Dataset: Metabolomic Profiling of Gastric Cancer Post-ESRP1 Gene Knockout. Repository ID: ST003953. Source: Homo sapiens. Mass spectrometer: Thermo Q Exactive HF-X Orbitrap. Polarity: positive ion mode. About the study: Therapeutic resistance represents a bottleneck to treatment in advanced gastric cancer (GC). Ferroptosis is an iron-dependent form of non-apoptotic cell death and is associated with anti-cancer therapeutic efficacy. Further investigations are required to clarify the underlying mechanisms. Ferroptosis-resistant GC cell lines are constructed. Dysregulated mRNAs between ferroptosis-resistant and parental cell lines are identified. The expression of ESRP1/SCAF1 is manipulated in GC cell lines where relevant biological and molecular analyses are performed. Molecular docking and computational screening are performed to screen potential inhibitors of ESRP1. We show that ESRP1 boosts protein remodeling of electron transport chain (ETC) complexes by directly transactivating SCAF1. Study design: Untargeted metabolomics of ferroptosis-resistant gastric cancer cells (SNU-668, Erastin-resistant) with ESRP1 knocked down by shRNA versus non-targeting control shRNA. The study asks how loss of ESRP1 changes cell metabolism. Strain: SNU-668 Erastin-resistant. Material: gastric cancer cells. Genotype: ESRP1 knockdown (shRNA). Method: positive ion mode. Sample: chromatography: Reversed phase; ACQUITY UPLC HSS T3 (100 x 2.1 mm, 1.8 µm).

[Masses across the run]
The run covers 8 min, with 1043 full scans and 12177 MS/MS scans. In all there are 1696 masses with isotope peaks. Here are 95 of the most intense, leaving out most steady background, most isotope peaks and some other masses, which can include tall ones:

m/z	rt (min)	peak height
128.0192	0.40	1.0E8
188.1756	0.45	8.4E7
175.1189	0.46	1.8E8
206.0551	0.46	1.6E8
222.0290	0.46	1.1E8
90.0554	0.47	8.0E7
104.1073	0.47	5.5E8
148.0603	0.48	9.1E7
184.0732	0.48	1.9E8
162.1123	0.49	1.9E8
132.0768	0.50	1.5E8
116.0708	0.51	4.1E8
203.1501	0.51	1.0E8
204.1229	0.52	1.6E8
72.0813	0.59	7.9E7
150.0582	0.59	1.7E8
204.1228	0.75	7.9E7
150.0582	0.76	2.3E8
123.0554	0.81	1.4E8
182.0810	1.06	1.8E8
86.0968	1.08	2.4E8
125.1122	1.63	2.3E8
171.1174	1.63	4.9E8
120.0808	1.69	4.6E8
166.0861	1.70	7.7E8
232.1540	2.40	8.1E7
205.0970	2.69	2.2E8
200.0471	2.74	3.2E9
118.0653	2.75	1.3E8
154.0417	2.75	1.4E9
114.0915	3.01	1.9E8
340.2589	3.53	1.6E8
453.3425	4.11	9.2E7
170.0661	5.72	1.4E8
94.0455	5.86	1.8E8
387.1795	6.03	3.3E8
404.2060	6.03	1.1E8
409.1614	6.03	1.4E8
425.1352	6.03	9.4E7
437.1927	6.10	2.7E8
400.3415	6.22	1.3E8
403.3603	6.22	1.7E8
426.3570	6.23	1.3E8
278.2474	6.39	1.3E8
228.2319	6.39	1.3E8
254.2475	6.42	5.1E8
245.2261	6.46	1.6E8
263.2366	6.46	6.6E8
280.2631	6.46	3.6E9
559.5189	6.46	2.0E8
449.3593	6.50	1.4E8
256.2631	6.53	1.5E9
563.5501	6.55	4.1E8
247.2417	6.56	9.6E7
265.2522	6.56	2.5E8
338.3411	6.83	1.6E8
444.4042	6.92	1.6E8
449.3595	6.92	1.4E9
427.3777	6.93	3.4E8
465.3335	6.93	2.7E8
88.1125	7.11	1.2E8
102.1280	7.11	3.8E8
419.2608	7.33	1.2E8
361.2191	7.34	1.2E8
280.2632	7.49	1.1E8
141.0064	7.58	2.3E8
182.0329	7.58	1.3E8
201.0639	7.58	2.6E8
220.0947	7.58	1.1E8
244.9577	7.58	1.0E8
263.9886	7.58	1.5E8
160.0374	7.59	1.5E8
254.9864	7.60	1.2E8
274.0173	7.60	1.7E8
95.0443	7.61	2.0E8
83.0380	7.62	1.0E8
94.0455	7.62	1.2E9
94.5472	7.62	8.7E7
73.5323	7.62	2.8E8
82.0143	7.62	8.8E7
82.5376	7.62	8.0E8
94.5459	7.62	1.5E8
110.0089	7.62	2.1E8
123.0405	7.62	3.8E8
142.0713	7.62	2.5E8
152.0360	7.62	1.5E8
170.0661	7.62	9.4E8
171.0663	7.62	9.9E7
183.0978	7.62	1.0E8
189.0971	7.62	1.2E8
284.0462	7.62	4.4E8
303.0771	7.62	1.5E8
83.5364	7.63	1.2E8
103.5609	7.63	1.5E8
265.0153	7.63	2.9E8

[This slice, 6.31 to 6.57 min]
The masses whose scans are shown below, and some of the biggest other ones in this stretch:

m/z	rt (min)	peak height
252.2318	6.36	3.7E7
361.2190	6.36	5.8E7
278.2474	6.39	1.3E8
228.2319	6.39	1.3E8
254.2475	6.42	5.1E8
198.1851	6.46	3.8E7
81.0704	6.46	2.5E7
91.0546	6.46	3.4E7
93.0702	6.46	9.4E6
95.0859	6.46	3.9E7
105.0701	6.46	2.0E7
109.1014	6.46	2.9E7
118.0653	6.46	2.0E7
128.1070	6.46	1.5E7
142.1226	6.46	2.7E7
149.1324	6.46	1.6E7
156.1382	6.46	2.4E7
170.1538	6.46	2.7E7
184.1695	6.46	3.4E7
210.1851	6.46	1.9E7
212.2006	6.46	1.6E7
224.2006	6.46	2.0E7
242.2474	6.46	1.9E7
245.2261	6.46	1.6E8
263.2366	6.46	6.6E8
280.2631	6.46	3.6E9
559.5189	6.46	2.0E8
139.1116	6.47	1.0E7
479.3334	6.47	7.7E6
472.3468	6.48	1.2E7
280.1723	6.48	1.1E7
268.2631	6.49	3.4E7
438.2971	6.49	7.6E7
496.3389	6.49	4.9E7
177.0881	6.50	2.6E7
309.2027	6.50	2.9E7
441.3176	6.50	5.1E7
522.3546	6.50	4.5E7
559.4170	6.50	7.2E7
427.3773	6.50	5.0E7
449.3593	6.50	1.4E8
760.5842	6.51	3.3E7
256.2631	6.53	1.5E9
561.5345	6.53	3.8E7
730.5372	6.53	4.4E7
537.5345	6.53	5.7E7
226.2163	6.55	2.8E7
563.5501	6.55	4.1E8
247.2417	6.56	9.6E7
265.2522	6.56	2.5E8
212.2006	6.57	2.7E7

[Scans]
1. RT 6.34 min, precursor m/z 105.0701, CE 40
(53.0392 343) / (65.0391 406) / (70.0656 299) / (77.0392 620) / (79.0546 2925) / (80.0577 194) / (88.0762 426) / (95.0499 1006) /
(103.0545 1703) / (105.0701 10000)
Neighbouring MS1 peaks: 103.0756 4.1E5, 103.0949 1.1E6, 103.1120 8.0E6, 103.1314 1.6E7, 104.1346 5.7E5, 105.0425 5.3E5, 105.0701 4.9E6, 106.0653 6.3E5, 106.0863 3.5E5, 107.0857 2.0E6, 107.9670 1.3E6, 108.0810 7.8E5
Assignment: Losses from the precursor: C2H4 to 77.0392. Small ions: 103.0545 C8H7+, 79.0546 C6H7+, 65.0391 C5H5+. Formula: undetermined. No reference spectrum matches.

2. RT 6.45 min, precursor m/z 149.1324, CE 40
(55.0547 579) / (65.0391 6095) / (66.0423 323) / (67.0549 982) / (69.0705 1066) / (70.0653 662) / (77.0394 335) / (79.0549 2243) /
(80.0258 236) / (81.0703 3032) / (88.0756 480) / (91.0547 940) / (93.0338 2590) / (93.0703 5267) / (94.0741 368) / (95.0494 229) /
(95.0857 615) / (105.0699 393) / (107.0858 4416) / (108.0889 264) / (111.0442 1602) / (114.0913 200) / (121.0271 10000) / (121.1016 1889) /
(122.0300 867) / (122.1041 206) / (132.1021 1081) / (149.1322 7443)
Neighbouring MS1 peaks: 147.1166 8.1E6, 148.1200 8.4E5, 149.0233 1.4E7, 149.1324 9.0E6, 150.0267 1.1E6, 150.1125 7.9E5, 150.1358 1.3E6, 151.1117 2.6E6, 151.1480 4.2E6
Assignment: Ion formula C11H17+; adduct and structure open. Possibly formed in the source. The spectrum may be mixed.
Annotated peaks: m/z 55.0547 C4H7+ | m/z 65.0391 C5H5+ | m/z 67.0549 C5H7+ | m/z 69.0705 C5H9+ | m/z 79.0549 C6H7+ | m/z 81.0703 C6H9+ | m/z 91.0547 C7H7+ | m/z 93.0703 C7H9+ | m/z 95.0857 C7H11+ | m/z 107.0858 C8H11+ | m/z 121.1016 C9H13+ | m/z 149.1322 C11H17+ (precursor)

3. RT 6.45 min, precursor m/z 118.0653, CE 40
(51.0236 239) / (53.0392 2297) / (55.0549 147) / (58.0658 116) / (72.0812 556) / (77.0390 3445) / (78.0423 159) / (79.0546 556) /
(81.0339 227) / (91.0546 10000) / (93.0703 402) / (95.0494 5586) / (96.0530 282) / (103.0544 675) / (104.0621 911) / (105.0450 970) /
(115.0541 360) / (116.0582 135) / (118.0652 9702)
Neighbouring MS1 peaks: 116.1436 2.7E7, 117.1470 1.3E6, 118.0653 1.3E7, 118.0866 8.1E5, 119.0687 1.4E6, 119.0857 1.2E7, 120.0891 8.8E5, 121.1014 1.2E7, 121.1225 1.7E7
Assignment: Tentative composition C8H8N+. Possibly formed in the source.
Annotated peaks: m/z 53.0392 C4H5+ | m/z 77.0390 C6H5+ | m/z 79.0546 C6H7+ | m/z 91.0546 C7H7+

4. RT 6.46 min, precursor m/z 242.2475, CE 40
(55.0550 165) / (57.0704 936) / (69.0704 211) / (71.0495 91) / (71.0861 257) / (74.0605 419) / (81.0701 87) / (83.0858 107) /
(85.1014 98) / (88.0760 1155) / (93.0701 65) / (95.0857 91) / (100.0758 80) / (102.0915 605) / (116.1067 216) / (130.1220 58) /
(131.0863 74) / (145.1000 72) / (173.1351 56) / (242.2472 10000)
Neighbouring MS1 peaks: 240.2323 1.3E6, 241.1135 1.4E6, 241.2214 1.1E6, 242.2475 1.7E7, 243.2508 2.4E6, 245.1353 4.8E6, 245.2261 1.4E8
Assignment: [M+H]+ of C15H31NO; a weak lead is Pentadecanamide, CCCCCCCCCCCCCCC(N)=O or something close to it.
Annotated peaks: m/z 55.0550 C4H7+ | m/z 57.0704 C4H9+ | m/z 69.0704 C5H9+ | m/z 71.0495 C4H7O+ | m/z 71.0861 C5H11+ | m/z 74.0605 C3H8NO+ | m/z 81.0701 C6H9+ | m/z 83.0858 C6H11+ | m/z 85.1014 C6H13+ | m/z 88.0760 C4H10NO+ | m/z 93.0701 C7H9+ | m/z 95.0857 C7H11+ | m/z 100.0758 C5H10NO+ | m/z 102.0915 C5H12NO+ | m/z 116.1067 C6H14NO+ | m/z 130.1220 C7H16NO+ | m/z 242.2472 C15H32NO+ (precursor)
Ranked candidates for C15H31NO [M+H]+: Pentadecanamide, CCCCCCCCCCCCCCC(N)=O, p=0.29 | other, p=0.71

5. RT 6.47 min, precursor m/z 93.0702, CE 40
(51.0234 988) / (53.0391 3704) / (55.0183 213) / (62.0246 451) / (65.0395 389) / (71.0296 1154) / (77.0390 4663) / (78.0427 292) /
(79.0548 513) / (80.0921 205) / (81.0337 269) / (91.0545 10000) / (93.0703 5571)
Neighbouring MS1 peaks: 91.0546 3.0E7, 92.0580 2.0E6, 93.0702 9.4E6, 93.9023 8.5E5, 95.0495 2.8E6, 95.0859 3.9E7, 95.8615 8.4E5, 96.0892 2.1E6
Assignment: Ion formula C7H9+; adduct and structure open.

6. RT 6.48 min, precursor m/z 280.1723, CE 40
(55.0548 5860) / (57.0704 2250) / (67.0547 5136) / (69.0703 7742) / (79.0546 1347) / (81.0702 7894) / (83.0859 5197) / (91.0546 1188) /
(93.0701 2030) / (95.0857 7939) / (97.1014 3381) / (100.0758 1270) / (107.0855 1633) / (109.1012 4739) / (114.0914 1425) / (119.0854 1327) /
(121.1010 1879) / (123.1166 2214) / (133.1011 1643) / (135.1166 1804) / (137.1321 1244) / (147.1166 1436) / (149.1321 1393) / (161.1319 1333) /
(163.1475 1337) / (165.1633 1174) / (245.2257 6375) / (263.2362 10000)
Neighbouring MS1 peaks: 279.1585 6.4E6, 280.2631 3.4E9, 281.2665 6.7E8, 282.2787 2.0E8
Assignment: Small ions: 149.1321 C11H17+, 147.1166 C11H15+, 137.1321 C10H17+, 135.1166 C10H15+, 133.1011 C10H13+, 123.1166 C9H15+, 121.1010 C9H13+, 119.0854 C9H11+, 114.0914 C6H12NO+, 109.1012 C8H13+, 107.0855 C8H11+, 100.0758 C5H10NO+, 97.1014 C7H13+, 95.0857 C7H11+, 93.0701 C7H9+, 91.0546 C7H7+, 83.0859 C6H11+, 81.0702 C6H9+, 79.0546 C6H7+, 69.0703 C5H9+, 67.0547 C5H7+, 57.0704 C4H9+, 55.0548 C4H7+. Formula: undetermined. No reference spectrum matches. The spectrum may be mixed.

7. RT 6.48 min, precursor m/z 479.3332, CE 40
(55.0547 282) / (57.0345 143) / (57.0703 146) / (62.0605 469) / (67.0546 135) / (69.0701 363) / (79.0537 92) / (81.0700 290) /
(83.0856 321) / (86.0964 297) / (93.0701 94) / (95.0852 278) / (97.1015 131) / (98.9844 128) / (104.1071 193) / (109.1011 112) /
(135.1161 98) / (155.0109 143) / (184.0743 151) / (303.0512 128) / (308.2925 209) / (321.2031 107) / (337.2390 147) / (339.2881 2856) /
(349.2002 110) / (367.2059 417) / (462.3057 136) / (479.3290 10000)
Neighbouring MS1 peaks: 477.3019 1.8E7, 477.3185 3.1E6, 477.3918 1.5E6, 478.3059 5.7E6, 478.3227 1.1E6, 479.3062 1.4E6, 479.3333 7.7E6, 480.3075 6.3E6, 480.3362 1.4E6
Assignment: Small ions: 104.1071 C5H14NO+, 95.0852 C7H11+, 86.0964 C5H12N+, 83.0856 C6H11+, 81.0700 C6H9+, 69.0701 C5H9+, 62.0605 C2H8NO+, 57.0703 C4H9+, 55.0547 C4H7+. Formula: undetermined. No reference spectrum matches.

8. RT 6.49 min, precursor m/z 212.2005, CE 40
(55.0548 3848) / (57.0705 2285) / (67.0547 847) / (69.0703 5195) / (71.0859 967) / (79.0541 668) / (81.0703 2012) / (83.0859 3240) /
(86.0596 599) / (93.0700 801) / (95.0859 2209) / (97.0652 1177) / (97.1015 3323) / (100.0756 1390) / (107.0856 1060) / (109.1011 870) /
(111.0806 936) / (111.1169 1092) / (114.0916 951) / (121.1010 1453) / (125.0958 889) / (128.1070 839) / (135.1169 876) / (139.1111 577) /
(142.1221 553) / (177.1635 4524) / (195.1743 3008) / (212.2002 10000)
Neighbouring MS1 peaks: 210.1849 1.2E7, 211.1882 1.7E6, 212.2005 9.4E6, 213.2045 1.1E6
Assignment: Ion formula C13H26NO+; adduct and structure open.
Annotated peaks: m/z 55.0548 C4H7+ | m/z 57.0705 C4H9+ | m/z 67.0547 C5H7+ | m/z 69.0703 C5H9+ | m/z 71.0859 C5H11+ | m/z 79.0541 C6H7+ | m/z 81.0703 C6H9+ | m/z 83.0859 C6H11+ | m/z 86.0596 C4H8NO+ | m/z 93.0700 C7H9+ | m/z 95.0859 C7H11+ | m/z 97.0652 C6H9O+ | m/z 97.1015 C7H13+ | m/z 100.0756 C5H10NO+ | m/z 107.0856 C8H11+ | m/z 109.1011 C8H13+ | m/z 111.0806 C7H11O+ | m/z 111.1169 C8H15+ | m/z 114.0916 C6H12NO+ | m/z 125.0958 C8H13O+ | m/z 128.1070 C7H14NO+ | m/z 135.1169 C10H15+ | m/z 139.1111 C9H15O+ | m/z 142.1221 C8H16NO+ | m/z 177.1635 C13H21+ | m/z 195.1743 C13H23O+ | m/z 212.2002 C13H26NO+ (precursor)

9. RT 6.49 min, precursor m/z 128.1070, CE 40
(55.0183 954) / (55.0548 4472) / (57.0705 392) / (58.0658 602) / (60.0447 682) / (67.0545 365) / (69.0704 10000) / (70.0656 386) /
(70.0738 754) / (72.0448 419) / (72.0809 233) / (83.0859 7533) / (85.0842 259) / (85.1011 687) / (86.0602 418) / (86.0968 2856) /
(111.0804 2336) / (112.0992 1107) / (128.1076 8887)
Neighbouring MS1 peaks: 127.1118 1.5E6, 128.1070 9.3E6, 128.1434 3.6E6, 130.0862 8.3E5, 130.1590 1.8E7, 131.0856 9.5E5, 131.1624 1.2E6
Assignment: Elutes with scan 8, which has this ion among its fragments, so it may be a piece formed before the scan. Going by this scan only: Ion formula C7H14NO+; adduct and structure open.
Annotated peaks: m/z 55.0183 C3H3O+ | m/z 55.0548 C4H7+ | m/z 58.0658 C3H8N+ | m/z 60.0447 C2H6NO+ | m/z 69.0704 C5H9+ | m/z 72.0448 C3H6NO+ | m/z 83.0859 C6H11+ | m/z 85.1011 C6H13+ | m/z 86.0602 C4H8NO+ | m/z 86.0968 C5H12N+ | m/z 111.0804 C7H11O+ | m/z 128.1076 C7H14NO+ (precursor)

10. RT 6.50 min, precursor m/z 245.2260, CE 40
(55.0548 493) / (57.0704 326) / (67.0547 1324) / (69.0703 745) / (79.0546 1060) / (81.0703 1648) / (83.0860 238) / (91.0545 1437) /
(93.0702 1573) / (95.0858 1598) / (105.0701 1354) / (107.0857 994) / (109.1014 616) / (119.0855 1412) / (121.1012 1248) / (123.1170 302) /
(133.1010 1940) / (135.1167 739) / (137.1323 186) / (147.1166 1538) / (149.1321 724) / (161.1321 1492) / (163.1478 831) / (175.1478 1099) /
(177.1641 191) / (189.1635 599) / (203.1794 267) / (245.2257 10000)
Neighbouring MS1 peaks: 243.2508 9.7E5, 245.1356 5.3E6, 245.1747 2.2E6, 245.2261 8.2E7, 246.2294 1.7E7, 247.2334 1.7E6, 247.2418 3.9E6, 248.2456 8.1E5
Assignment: Ion formula C18H29+; adduct and structure open.
Annotated peaks: m/z 55.0548 C4H7+ | m/z 57.0704 C4H9+ | m/z 67.0547 C5H7+ | m/z 69.0703 C5H9+ | m/z 79.0546 C6H7+ | m/z 81.0703 C6H9+ | m/z 83.0860 C6H11+ | m/z 91.0545 C7H7+ | m/z 93.0702 C7H9+ | m/z 95.0858 C7H11+ | m/z 105.0701 C8H9+ | m/z 107.0857 C8H11+ | m/z 109.1014 C8H13+ | m/z 119.0855 C9H11+ | m/z 121.1012 C9H13+ | m/z 123.1170 C9H15+ | m/z 133.1010 C10H13+ | m/z 135.1167 C10H15+ | m/z 137.1323 C10H17+ | m/z 147.1166 C11H15+ | m/z 149.1321 C11H17+ | m/z 161.1321 C12H17+ | m/z 163.1478 C12H19+ | m/z 175.1478 C13H19+ | m/z 177.1641 C13H21+ | m/z 189.1635 C14H21+ | m/z 203.1794 C15H23+ | m/z 245.2257 C18H29+ (precursor)

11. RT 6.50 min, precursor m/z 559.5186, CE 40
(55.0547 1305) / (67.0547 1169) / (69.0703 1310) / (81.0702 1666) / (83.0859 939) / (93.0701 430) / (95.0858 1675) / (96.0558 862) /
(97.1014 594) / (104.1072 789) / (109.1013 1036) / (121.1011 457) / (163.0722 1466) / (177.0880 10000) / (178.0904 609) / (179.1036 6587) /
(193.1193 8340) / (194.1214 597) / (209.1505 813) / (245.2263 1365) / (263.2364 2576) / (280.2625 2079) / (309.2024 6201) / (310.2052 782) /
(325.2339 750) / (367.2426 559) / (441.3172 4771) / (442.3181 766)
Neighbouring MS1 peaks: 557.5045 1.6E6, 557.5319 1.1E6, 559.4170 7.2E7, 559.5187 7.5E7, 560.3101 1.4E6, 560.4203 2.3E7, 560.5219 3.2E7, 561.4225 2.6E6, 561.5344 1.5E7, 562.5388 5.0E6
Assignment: Ion formula C36H67N2O2+; adduct and structure open. Another ion of the same compound would help confirm this. Some main peaks are unassigned, so the spectrum may be mixed.

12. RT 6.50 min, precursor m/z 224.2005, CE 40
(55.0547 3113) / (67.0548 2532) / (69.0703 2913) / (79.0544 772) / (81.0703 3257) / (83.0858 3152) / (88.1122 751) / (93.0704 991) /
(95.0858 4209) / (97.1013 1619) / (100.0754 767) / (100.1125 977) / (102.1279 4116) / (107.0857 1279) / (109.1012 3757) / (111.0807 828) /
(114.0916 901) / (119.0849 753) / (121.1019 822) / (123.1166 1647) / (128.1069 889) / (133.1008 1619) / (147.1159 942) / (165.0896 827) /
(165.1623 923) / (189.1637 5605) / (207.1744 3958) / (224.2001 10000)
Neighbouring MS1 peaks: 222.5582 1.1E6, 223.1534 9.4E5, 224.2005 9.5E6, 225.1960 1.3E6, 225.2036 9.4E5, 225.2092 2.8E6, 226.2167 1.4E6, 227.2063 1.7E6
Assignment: Ion formula C14H26NO+; adduct and structure open.
Annotated peaks: m/z 55.0547 C4H7+ | m/z 67.0548 C5H7+ | m/z 69.0703 C5H9+ | m/z 79.0544 C6H7+ | m/z 81.0703 C6H9+ | m/z 83.0858 C6H11+ | m/z 88.1122 C5H14N+ | m/z 93.0704 C7H9+ | m/z 95.0858 C7H11+ | m/z 97.1013 C7H13+ | m/z 100.0754 C5H10NO+ | m/z 100.1125 C6H14N+ | m/z 102.1279 C6H16N+ | m/z 107.0857 C8H11+ | m/z 109.1012 C8H13+ | m/z 111.0807 C7H11O+ | m/z 114.0916 C6H12NO+ | m/z 119.0849 C9H11+ | m/z 121.1019 C9H13+ | m/z 123.1166 C9H15+ | m/z 128.1069 C7H14NO+ | m/z 189.1637 C14H21+ | m/z 207.1744 C14H23O+ | m/z 224.2001 C14H26NO+ (precursor)

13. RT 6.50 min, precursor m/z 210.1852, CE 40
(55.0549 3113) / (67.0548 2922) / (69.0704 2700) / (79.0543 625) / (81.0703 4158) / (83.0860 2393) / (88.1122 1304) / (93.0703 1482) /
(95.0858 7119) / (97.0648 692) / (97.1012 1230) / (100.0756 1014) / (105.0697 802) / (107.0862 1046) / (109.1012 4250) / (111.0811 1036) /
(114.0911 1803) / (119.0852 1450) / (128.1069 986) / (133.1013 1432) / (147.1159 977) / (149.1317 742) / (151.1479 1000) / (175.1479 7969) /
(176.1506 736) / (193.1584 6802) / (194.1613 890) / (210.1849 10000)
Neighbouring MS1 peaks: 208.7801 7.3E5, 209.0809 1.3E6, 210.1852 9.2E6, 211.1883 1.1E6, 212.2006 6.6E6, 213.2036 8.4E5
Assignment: Ion formula C13H24NO+; adduct and structure open.
Annotated peaks: m/z 55.0549 C4H7+ | m/z 67.0548 C5H7+ | m/z 69.0704 C5H9+ | m/z 79.0543 C6H7+ | m/z 81.0703 C6H9+ | m/z 83.0860 C6H11+ | m/z 88.1122 C5H14N+ | m/z 93.0703 C7H9+ | m/z 95.0858 C7H11+ | m/z 97.0648 C6H9O+ | m/z 97.1012 C7H13+ | m/z 100.0756 C5H10NO+ | m/z 105.0697 C8H9+ | m/z 107.0862 C8H11+ | m/z 109.1012 C8H13+ | m/z 111.0811 C7H11O+ | m/z 114.0911 C6H12NO+ | m/z 128.1069 C7H14NO+ | m/z 133.1013 C10H13+ | m/z 149.1317 C11H17+ | m/z 151.1479 C11H19+ | m/z 175.1479 C13H19+ | m/z 193.1584 C13H21O+ | m/z 210.1849 C13H24NO+ (precursor)

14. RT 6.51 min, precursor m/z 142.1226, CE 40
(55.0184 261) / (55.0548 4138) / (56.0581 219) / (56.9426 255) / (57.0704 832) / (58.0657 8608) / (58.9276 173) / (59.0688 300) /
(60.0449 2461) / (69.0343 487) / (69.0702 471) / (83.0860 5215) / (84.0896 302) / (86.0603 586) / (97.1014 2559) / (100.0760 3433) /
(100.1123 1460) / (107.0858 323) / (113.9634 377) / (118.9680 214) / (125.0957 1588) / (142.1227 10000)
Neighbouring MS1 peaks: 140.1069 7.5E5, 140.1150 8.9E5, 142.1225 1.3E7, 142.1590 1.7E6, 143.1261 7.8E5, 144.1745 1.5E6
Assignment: Comes out with scan 8, whose fragments include this mass, so it may be a piece broken off in the ion source. Going by this scan only: Ion formula C8H16NO+; adduct and structure open.
Annotated peaks: m/z 55.0548 C4H7+ | m/z 57.0704 C4H9+ | m/z 58.0657 C3H8N+ | m/z 60.0449 C2H6NO+ | m/z 69.0343 C4H5O+ | m/z 69.0702 C5H9+ | m/z 83.0860 C6H11+ | m/z 86.0603 C4H8NO+ | m/z 97.1014 C7H13+ | m/z 100.0760 C5H10NO+ | m/z 100.1123 C6H14N+ | m/z 125.0957 C8H13O+ | m/z 142.1227 C8H16NO+ (precursor)

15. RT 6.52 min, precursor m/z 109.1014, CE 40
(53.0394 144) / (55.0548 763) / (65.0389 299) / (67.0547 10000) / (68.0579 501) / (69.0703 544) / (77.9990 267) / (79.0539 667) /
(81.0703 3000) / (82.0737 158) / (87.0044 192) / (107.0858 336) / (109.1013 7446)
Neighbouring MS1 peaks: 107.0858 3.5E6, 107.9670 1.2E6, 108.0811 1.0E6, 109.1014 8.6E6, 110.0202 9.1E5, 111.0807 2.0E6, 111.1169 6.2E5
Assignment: Elutes with scan 8, which has this ion among its fragments, so it may be a piece broken off in the ion source. Without that clue: Ion formula C8H13+; adduct and structure open. Possibly formed in the source.
Annotated peaks: m/z 55.0548 C4H7+ | m/z 67.0547 C5H7+ | m/z 69.0703 C5H9+ | m/z 79.0539 C6H7+ | m/z 81.0703 C6H9+ | m/z 109.1013 C8H13+ (precursor)

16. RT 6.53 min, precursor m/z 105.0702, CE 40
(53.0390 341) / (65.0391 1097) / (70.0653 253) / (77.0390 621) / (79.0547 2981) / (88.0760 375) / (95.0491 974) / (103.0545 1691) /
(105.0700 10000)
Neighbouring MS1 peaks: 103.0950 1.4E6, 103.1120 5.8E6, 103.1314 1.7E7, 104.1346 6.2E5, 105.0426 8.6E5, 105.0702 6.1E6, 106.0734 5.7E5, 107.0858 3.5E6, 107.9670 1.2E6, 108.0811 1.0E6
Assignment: Comes out with scan 10, which has this ion among its fragments, so it may be a piece formed before the scan. From this scan alone: Ion formula C8H9+; adduct and structure open.
Annotated peaks: m/z 53.0390 C4H5+ | m/z 65.0391 C5H5+ | m/z 77.0390 C6H5+ | m/z 79.0547 C6H7+ | m/z 105.0700 C8H9+ (precursor)

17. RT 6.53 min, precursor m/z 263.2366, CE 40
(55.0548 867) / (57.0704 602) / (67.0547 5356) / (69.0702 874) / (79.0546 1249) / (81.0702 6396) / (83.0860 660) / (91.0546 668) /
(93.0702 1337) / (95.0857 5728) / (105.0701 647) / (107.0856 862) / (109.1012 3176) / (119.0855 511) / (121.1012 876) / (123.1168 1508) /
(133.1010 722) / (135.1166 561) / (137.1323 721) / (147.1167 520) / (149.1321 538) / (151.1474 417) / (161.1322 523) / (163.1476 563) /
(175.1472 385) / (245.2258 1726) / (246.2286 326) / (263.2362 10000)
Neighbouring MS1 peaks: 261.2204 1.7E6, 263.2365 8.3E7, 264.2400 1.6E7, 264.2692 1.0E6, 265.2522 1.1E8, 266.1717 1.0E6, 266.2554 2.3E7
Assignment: Ion formula C18H31O+; adduct and structure open.
Annotated peaks: m/z 55.0548 C4H7+ | m/z 57.0704 C4H9+ | m/z 67.0547 C5H7+ | m/z 69.0702 C5H9+ | m/z 79.0546 C6H7+ | m/z 81.0702 C6H9+ | m/z 83.0860 C6H11+ | m/z 91.0546 C7H7+ | m/z 93.0702 C7H9+ | m/z 95.0857 C7H11+ | m/z 105.0701 C8H9+ | m/z 107.0856 C8H11+ | m/z 109.1012 C8H13+ | m/z 119.0855 C9H11+ | m/z 121.1012 C9H13+ | m/z 123.1168 C9H15+ | m/z 133.1010 C10H13+ | m/z 135.1166 C10H15+ | m/z 137.1323 C10H17+ | m/z 147.1167 C11H15+ | m/z 149.1321 C11H17+ | m/z 151.1474 C11H19+ | m/z 161.1322 C12H17+ | m/z 163.1476 C12H19+ | m/z 245.2258 C18H29+ | m/z 263.2362 C18H31O+ (precursor)

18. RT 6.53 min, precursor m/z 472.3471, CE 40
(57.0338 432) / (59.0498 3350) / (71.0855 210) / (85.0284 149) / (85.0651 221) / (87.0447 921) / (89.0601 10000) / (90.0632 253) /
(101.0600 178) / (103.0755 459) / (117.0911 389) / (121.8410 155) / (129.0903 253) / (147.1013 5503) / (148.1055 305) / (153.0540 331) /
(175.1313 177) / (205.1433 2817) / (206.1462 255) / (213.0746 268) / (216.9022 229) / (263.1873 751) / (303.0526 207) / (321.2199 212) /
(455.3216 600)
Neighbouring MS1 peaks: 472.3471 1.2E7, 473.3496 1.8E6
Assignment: C22H50NO9+; most likely C22H46O9 as [M+NH4]+. No structure assigned. Class: Organooxygen compounds.
Annotated peaks: m/z 57.0338 C3H5O+ | m/z 59.0498 C3H7O+ | m/z 87.0447 C4H7O2+ | m/z 89.0601 C4H9O2+ | m/z 103.0755 C5H11O2+ | m/z 147.1013 C7H15O3+ | m/z 205.1433 C10H21O4+ | m/z 455.3216 C22H47O9+

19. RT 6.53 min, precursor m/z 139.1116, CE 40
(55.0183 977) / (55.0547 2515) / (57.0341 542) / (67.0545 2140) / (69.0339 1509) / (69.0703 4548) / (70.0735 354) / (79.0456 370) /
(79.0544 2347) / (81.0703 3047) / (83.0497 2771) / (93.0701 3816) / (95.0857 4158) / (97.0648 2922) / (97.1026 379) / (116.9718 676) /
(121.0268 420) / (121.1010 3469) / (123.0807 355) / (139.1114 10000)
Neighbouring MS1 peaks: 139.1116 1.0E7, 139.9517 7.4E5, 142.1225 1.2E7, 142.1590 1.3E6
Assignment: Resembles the [M+H]+ spectrum of Perillaldehyde (C=C(C)C1CC=C(C=O)CC1, m/z 151.1117); the precursor differs by -C. Formula C9H14O, [M+H]+. The scaffold is a hypothesis.
Annotated peaks: m/z 55.0183 C3H3O+ | m/z 55.0547 C4H7+ | m/z 57.0341 C3H5O+ | m/z 67.0545 C5H7+ | m/z 69.0339 C4H5O+ | m/z 69.0703 C5H9+ | m/z 79.0544 C6H7+ | m/z 81.0703 C6H9+ | m/z 83.0497 C5H7O+ | m/z 93.0701 C7H9+ | m/z 95.0857 C7H11+ | m/z 97.0648 C6H9O+ | m/z 121.1010 C9H13+ | m/z 123.0807 C8H11O+ | m/z 139.1114 C9H15O+ (precursor)

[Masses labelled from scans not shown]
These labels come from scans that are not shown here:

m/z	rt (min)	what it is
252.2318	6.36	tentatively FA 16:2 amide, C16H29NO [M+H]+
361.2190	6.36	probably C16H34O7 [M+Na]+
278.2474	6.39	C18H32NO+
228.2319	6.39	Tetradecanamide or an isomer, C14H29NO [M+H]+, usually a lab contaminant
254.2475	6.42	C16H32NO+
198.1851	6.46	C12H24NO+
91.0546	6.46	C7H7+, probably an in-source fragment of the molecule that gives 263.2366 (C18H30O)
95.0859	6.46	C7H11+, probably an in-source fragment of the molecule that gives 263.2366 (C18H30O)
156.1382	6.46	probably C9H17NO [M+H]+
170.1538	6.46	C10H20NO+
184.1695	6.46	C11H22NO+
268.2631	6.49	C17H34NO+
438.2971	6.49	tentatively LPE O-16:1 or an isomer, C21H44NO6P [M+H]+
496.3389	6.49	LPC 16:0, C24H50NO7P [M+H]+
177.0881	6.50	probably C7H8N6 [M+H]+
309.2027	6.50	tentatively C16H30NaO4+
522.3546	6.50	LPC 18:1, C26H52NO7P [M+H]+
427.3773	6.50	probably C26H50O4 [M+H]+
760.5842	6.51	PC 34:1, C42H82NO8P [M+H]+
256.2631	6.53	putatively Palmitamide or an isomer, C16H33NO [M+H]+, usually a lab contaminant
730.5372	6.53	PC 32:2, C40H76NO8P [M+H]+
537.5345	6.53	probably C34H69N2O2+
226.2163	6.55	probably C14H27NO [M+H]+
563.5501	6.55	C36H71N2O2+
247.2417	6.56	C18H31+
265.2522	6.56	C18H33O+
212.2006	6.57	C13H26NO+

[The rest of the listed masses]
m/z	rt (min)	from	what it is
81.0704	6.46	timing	probably an in-source fragment of the molecule that gives 263.2366 (C18H30O)
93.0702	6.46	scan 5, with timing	C7H9+, probably an in-source fragment of the molecule that gives 263.2366 (C18H30O)
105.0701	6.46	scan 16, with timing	C8H9+, probably an in-source fragment of the molecule that gives 263.2366 (C18H30O)
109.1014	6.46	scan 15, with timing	C8H13+, probably an in-source fragment of the molecule that gives 263.2366 (C18H30O)
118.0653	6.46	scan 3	tentatively C8H8N+
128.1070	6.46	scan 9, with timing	C7H14NO+, probably an in-source fragment of the molecule that gives 224.2006 (C14H26NO+)
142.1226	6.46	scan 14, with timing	C8H16NO+, probably an in-source fragment of the molecule that gives 212.2006 (C13H26NO+)
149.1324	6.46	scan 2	C11H17+ (the spectrum may be mixed)
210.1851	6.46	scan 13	C13H24NO+
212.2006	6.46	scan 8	C13H26NO+
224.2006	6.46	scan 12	C14H26NO+
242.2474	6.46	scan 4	tentatively Pentadecanamide or an isomer, C15H31NO [M+H]+
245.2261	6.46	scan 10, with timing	probably [M+H-H2O]+ of the molecule that gives 263.2366 (C18H30O)
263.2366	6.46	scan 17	C18H31O+, which with 280.2631, 245.2261, 81.0704, 91.0546, 93.0702, 95.0859, 105.0701 and 109.1014 fits [M+H]+ of C18H30O
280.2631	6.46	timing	probably [M+NH4]+ of the molecule that gives 263.2366 (C18H30O)
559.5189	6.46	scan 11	probably C36H67N2O2+ (the spectrum may be mixed)
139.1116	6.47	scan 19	probably C9H14O [M+H]+
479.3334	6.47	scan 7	not assigned
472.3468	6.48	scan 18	probably C22H46O9 [M+NH4]+
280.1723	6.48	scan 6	not assigned
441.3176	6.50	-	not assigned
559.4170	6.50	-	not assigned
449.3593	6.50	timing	probably [M+Na]+ of the molecule that gives 427.3773 (C26H50O4)
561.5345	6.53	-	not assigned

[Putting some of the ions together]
- At 6.46 min, 9 masses probably come from one molecule, C18H30O: 263.2366 [M+H]+, 280.2631 [M+NH4]+, 245.2261 [M+H-H2O]+, 81.0704 fragment, 91.0546 fragment, 93.0702 fragment, 95.0859 fragment, 105.0701 fragment and 109.1014 fragment.
- At 6.50 min, 2 masses probably come from one molecule, C26H50O4: 427.3773 [M+H]+ and 449.3593 [M+Na]+.